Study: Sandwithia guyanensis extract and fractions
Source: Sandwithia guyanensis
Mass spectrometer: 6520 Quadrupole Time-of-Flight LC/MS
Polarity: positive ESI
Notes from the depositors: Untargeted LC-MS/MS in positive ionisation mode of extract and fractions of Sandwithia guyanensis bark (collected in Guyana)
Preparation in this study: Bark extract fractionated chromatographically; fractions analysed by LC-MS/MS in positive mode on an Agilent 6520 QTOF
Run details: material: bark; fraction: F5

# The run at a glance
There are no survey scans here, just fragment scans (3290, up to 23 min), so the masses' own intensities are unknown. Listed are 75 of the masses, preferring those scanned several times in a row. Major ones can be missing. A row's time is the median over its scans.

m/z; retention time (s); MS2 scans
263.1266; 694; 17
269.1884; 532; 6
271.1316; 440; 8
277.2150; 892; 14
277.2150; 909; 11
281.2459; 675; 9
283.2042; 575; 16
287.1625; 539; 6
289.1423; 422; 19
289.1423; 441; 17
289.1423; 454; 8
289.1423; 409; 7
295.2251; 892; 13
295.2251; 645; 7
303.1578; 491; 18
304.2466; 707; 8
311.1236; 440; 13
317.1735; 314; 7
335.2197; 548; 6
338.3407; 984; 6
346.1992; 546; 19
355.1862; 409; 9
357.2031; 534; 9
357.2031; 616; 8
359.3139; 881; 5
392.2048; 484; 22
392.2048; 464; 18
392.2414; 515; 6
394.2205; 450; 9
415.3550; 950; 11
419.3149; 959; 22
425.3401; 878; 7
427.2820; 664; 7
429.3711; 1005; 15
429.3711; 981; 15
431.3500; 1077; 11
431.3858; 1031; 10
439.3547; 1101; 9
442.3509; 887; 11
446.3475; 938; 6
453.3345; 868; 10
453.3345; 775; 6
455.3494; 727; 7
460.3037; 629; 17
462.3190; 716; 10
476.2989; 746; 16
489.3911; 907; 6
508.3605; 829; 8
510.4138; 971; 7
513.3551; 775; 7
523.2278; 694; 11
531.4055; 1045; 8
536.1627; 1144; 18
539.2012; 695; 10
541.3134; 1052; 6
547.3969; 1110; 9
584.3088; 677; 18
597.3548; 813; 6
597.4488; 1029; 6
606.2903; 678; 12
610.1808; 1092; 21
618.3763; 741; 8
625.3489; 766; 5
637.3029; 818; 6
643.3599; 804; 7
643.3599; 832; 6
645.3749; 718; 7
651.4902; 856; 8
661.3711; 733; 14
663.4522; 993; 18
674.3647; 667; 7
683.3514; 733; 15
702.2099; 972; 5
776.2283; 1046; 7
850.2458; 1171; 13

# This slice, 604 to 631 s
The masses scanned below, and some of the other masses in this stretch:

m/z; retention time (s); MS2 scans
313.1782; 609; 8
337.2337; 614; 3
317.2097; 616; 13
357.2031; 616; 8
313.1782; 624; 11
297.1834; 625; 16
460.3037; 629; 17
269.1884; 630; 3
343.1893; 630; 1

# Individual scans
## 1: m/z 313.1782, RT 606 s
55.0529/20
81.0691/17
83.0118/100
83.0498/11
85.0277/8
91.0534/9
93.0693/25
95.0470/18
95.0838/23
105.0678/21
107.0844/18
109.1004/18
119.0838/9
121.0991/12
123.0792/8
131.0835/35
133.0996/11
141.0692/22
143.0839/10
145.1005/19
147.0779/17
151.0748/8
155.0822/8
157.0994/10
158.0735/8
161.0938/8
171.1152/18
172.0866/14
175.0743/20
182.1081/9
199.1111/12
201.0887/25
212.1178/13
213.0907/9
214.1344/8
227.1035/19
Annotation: Ion formula C20H25O3+; adduct and structure open. A better scan would help confirm this.

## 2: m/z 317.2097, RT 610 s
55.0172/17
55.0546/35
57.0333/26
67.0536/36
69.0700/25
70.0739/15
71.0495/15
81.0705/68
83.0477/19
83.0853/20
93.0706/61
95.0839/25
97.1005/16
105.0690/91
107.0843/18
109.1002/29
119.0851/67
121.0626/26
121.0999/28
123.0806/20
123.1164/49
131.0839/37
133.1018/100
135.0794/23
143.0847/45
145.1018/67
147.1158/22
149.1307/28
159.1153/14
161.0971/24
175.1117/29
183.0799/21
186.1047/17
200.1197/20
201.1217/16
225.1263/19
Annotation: C20H29O3+; most likely C20H28O3 as [M+H]+. No structure assigned. Confidence 0.76.
Annotated peaks:
m/z 200.1197 C14H16O+•
m/z 186.1047 C13H14O+•
m/z 175.1117 C12H15O+
m/z 161.0971 C11H13O+
m/z 145.1018 C11H13+
m/z 143.0847 C11H11+
m/z 133.1018 C10H13+
m/z 123.1164 C9H15+
m/z 123.0806 C8H11O+
m/z 119.0851 C9H11+
m/z 109.1002 C8H13+
m/z 105.0690 C8H9+
m/z 97.1005 C7H13+
m/z 93.0706 C7H9+
m/z 83.0853 C6H11+
m/z 81.0705 C6H9+
m/z 71.0495 C4H7O+
m/z 69.0700 C5H9+
m/z 67.0536 C5H7+
m/z 57.0333 C3H5O+
m/z 55.0546 C4H7+
m/z 55.0172 C3H3O+

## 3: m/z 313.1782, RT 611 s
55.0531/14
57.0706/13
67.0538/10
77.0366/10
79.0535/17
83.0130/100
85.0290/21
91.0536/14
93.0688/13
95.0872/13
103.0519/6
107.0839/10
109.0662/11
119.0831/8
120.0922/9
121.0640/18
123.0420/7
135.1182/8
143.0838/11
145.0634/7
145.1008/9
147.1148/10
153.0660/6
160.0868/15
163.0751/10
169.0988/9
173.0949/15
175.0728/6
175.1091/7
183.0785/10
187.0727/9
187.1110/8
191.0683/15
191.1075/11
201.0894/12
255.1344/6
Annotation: Best ion formula, uncertain: C20H25O3+. Confidence 0.82.
Annotated peaks:
m/z 191.1075 C12H15O2+
m/z 187.1110 C13H15O+
m/z 163.0751 C10H11O2+
m/z 145.1008 C11H13+
m/z 121.0640 C8H9O+
m/z 91.0536 C7H7+
m/z 85.0290 C4H5O2+
m/z 83.0130 C4H3O2+
m/z 79.0535 C6H7+
m/z 67.0538 C5H7+
m/z 57.0706 C4H9+

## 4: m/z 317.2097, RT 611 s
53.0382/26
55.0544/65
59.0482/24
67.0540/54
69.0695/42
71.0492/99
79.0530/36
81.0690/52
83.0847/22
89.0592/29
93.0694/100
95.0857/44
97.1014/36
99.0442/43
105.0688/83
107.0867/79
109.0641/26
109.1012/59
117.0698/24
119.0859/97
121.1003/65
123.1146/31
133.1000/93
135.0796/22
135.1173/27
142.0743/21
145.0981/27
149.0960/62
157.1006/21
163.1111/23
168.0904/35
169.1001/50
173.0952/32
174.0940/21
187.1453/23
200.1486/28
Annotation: C20H29O3+; most likely C20H28O3 as [M+H]+. No structure assigned. Confidence 0.79.
Annotated peaks:
m/z 173.0952 C12H13O+
m/z 163.1111 C11H15O+
m/z 157.1006 C12H13+
m/z 149.0960 C10H13O+
m/z 135.1173 C10H15+
m/z 135.0796 C9H11O+
m/z 119.0859 C9H11+
m/z 117.0698 C9H9+
m/z 109.1012 C8H13+
m/z 109.0641 C7H9O+
m/z 99.0442 C5H7O2+
m/z 97.1014 C7H13+
m/z 95.0857 C7H11+
m/z 93.0694 C7H9+
m/z 83.0847 C6H11+
m/z 81.0690 C6H9+
m/z 71.0492 C4H7O+
m/z 69.0695 C5H9+
m/z 67.0540 C5H7+
m/z 59.0482 C3H7O+
m/z 55.0544 C4H7+
m/z 53.0382 C4H5+
Ranked candidates for C20H28O3 [M+H]+:
hydroxyretinoate, CC(C=CC1=C(C)C(O)CCC1(C)C)=CC=CC(C)=CC(=O)O 23%
Spongia-13(16),14-dien-19-oic acid, CC1(C(=O)O)CCCC2(C)C1CCC1(C)c3cocc3CCC12 5%
none of these 72%

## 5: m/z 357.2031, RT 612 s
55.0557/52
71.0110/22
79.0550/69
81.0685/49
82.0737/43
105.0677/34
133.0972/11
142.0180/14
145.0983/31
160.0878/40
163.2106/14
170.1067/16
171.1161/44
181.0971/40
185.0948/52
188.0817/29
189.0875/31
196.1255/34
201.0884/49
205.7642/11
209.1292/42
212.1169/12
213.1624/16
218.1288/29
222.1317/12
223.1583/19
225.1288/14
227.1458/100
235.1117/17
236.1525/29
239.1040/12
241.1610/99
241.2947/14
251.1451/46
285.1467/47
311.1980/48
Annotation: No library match. No formula scored well. Fragments with one fitting formula: 171.1161 C13H15+, 133.0972 C5H13N2O2+, 79.0550 C6H7+.

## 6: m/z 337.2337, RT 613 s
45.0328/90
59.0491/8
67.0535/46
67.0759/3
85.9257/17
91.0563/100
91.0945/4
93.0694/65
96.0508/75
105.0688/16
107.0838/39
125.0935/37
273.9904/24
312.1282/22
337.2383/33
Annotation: Best ion formula, uncertain: C18H34NaO4+. A better scan would help confirm this. Confidence 0.70.
Annotated peaks:
m/z 337.2383 precursor
m/z 125.0935 C6H14NaO+
m/z 93.0694 C7H9+
m/z 67.0535 C5H7+
m/z 59.0491 C3H7O+
m/z 45.0328 C2H5O+

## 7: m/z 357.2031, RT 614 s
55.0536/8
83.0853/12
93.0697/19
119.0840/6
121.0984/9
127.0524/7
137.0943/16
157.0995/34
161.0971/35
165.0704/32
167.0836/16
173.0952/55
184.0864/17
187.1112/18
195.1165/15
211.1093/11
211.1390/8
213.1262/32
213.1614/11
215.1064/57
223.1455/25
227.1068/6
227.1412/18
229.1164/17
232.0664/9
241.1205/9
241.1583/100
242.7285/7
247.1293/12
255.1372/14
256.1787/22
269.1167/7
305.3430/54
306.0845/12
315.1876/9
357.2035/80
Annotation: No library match. No formula scored well. Fragments with one fitting formula: 93.0697 C7H9+, 83.0853 C6H11+, 55.0536 C4H7+.

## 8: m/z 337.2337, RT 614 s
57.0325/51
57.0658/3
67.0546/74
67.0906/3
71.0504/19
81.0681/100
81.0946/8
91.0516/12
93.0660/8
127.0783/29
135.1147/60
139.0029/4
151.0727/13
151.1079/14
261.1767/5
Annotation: Best ion formula, uncertain: C18H34NaO4+. Confidence 0.72.
Annotated peaks:
m/z 151.0727 C7H12NaO2+
m/z 67.0546 C5H7+

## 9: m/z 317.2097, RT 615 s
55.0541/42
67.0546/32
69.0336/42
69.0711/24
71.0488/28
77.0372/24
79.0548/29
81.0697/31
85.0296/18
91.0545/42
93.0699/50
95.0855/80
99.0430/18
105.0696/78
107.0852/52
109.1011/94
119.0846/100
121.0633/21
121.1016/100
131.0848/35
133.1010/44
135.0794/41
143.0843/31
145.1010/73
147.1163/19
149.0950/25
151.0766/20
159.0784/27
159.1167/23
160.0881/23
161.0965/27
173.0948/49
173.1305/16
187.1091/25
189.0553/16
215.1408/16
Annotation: C20H29O3+; most likely C20H28O3 as [M+H]+. No structure assigned. Confidence 0.83. Likely class: Prenol lipids.
Annotated peaks:
m/z 189.0553 C11H9O3+
m/z 161.0965 C11H13O+
m/z 160.0881 C11H12O+•
m/z 159.1167 C12H15+
m/z 147.1163 C11H15+
m/z 145.1010 C11H13+
m/z 133.1010 C10H13+
m/z 131.0848 C10H11+
m/z 119.0846 C9H11+
m/z 109.1011 C8H13+
m/z 107.0852 C8H11+
m/z 105.0696 C8H9+
m/z 95.0855 C7H11+
m/z 93.0699 C7H9+
m/z 91.0545 C7H7+
m/z 81.0697 C6H9+
m/z 79.0548 C6H7+
m/z 71.0488 C4H7O+
m/z 69.0336 C4H5O+
m/z 67.0546 C5H7+
m/z 55.0541 C4H7+
Ranked candidates for C20H28O3 [M+H]+:
CC(C)c1ccc2c(c1)C(O)CC1C(C)(C(=O)O)CCCC21C 15%
C=CC1(C)CC2CCC3C(C)(C(=O)O)CCCC3(C)C2=CC1=O 10%
hydroxyretinoate, CC(C=CC1=C(C)C(O)CCC1(C)C)=CC=CC(C)=CC(=O)O 7%
5,6-epoxyretinoate, CC(C=CC12OC1(C)CCCC2(C)C)=CC=CC(C)=CC(=O)O 4%
C=C1CCC2C(C)(C)C(=O)CCC2(C)C1CCC1=CC(=O)OC1 4%
none of these 60%

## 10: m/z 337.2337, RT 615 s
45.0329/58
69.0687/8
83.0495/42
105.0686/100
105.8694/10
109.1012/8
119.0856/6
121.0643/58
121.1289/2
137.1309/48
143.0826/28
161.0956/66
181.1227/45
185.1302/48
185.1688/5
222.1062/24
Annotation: Best ion formula, uncertain: C18H34NaO4+. A better scan would help confirm this. Confidence 0.70.
Annotated peaks:
m/z 181.1227 C11H17O2+
m/z 161.0956 C11H13O+
m/z 121.0643 C8H9O+
m/z 119.0856 C9H11+
m/z 109.1012 C8H13+
m/z 83.0495 C5H7O+
m/z 45.0329 C2H5O+

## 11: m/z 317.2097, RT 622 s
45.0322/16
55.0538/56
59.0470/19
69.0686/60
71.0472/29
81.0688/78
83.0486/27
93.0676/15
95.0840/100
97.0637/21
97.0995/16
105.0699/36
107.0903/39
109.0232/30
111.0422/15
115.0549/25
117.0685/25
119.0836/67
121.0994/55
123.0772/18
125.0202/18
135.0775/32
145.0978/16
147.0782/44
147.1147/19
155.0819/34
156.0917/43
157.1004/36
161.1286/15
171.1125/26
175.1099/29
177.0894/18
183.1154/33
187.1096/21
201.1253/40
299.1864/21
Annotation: Ion formula C20H29O3+; adduct and structure open. Much of the strong signal is not assigned to this ion.

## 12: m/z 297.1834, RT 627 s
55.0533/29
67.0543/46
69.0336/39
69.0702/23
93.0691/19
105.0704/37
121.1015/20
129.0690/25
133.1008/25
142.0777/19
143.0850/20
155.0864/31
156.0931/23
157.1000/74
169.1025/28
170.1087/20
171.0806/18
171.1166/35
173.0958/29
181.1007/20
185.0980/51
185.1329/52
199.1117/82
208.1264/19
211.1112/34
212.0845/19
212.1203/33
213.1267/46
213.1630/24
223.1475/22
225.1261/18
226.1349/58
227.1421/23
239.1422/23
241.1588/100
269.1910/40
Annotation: Best ion formula, uncertain: C20H25O2+. Confidence 0.80.
Annotated peaks:
m/z 269.1910 C19H25O+
m/z 241.1588 C17H21O+
m/z 239.1422 C17H19O+
m/z 226.1349 C16H18O+•
m/z 223.1475 C17H19+
m/z 213.1630 C16H21+
m/z 213.1267 C15H17O+
m/z 212.1203 C15H16O+•
m/z 211.1112 C15H15O+
m/z 199.1117 C14H15O+
m/z 185.1329 C14H17+
m/z 181.1007 C14H13+
m/z 173.0958 C12H13O+
m/z 171.1166 C13H15+
m/z 171.0806 C12H11O+
m/z 170.1087 C13H14+•
m/z 156.0931 C12H12+•
m/z 155.0864 C12H11+
m/z 143.0850 C11H11+
m/z 142.0777 C11H10+•
m/z 133.1008 C10H13+
m/z 129.0690 C10H9+
m/z 105.0704 C8H9+
m/z 93.0691 C7H9+
m/z 69.0702 C5H9+
m/z 69.0336 C4H5O+
m/z 67.0543 C5H7+
m/z 55.0533 C4H7+

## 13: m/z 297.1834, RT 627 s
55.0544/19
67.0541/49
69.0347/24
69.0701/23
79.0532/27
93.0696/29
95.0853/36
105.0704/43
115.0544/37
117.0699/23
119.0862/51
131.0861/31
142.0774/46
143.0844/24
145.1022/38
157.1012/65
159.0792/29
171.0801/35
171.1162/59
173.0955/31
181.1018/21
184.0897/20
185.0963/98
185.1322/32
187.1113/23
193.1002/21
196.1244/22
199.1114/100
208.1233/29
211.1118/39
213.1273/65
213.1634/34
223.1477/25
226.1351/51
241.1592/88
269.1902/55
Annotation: Best ion formula, uncertain: C20H25O2+. Confidence 0.80.
Annotated peaks:
m/z 269.1902 C19H25O+
m/z 241.1592 C17H21O+
m/z 226.1351 C16H18O+•
m/z 223.1477 C17H19+
m/z 213.1634 C16H21+
m/z 213.1273 C15H17O+
m/z 211.1118 C15H15O+
m/z 199.1114 C14H15O+
m/z 196.1244 C15H16+•
m/z 187.1113 C13H15O+
m/z 185.1322 C14H17+
m/z 185.0963 C13H13O+
m/z 181.1018 C14H13+
m/z 173.0955 C12H13O+
m/z 171.1162 C13H15+
m/z 171.0801 C12H11O+
m/z 157.1012 C12H13+
m/z 145.1022 C11H13+
m/z 142.0774 C11H10+•
m/z 131.0861 C10H11+
m/z 119.0862 C9H11+
m/z 117.0699 C9H9+
m/z 115.0544 C9H7+
m/z 105.0704 C8H9+
m/z 95.0853 C7H11+
m/z 93.0696 C7H9+
m/z 69.0701 C5H9+
m/z 67.0541 C5H7+
m/z 55.0544 C4H7+

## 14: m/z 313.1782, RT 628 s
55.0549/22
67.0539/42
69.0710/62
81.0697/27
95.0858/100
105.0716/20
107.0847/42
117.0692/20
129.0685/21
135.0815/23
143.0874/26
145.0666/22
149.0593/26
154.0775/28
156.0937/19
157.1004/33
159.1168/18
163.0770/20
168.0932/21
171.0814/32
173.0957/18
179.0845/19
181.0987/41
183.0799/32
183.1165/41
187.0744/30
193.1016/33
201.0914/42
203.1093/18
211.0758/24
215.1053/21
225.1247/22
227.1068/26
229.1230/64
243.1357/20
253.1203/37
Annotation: Best ion formula, uncertain: C20H25O3+. A better scan would help confirm this. Confidence 0.90.
Annotated peaks:
m/z 229.1230 C15H17O2+
m/z 227.1068 C15H15O2+
m/z 211.0758 C14H11O2+
m/z 201.0914 C13H13O2+
m/z 193.1016 C15H13+
m/z 183.1165 C14H15+
m/z 183.0799 C13H11O+
m/z 173.0957 C12H13O+
m/z 171.0814 C12H11O+
m/z 168.0932 C13H12+•
m/z 159.1168 C12H15+
m/z 157.1004 C12H13+
m/z 156.0937 C12H12+•
m/z 154.0775 C12H10+•
m/z 149.0593 C9H9O2+
m/z 117.0692 C9H9+
m/z 107.0847 C8H11+
m/z 95.0858 C7H11+
m/z 81.0697 C6H9+
m/z 67.0539 C5H7+
m/z 55.0549 C4H7+

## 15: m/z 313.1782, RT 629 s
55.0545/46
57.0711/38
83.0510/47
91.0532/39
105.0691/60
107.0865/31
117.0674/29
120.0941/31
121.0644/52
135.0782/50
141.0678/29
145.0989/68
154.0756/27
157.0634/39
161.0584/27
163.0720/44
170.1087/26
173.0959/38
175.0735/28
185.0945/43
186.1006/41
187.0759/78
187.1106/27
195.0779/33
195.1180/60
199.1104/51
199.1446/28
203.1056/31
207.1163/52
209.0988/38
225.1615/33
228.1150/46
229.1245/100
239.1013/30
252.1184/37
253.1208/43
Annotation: Ion formula C20H25O3+; adduct and structure open.

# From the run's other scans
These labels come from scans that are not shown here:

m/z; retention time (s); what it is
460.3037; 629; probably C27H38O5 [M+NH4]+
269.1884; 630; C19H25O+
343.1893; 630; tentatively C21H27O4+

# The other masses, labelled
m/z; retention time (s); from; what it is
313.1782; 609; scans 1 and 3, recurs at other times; probably C20H25O3+ (perhaps background, or a peak's tail)
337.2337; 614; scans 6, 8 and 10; tentatively C18H34NaO4+
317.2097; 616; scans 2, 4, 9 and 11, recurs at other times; probably C20H28O3 [M+H]+ (perhaps background, or a peak's tail)
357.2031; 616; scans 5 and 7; unknown
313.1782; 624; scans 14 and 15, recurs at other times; tentatively C20H25O3+ (perhaps background, or a peak's tail)
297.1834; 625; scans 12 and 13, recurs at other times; tentatively C20H25O2+ (perhaps background, or a peak's tail)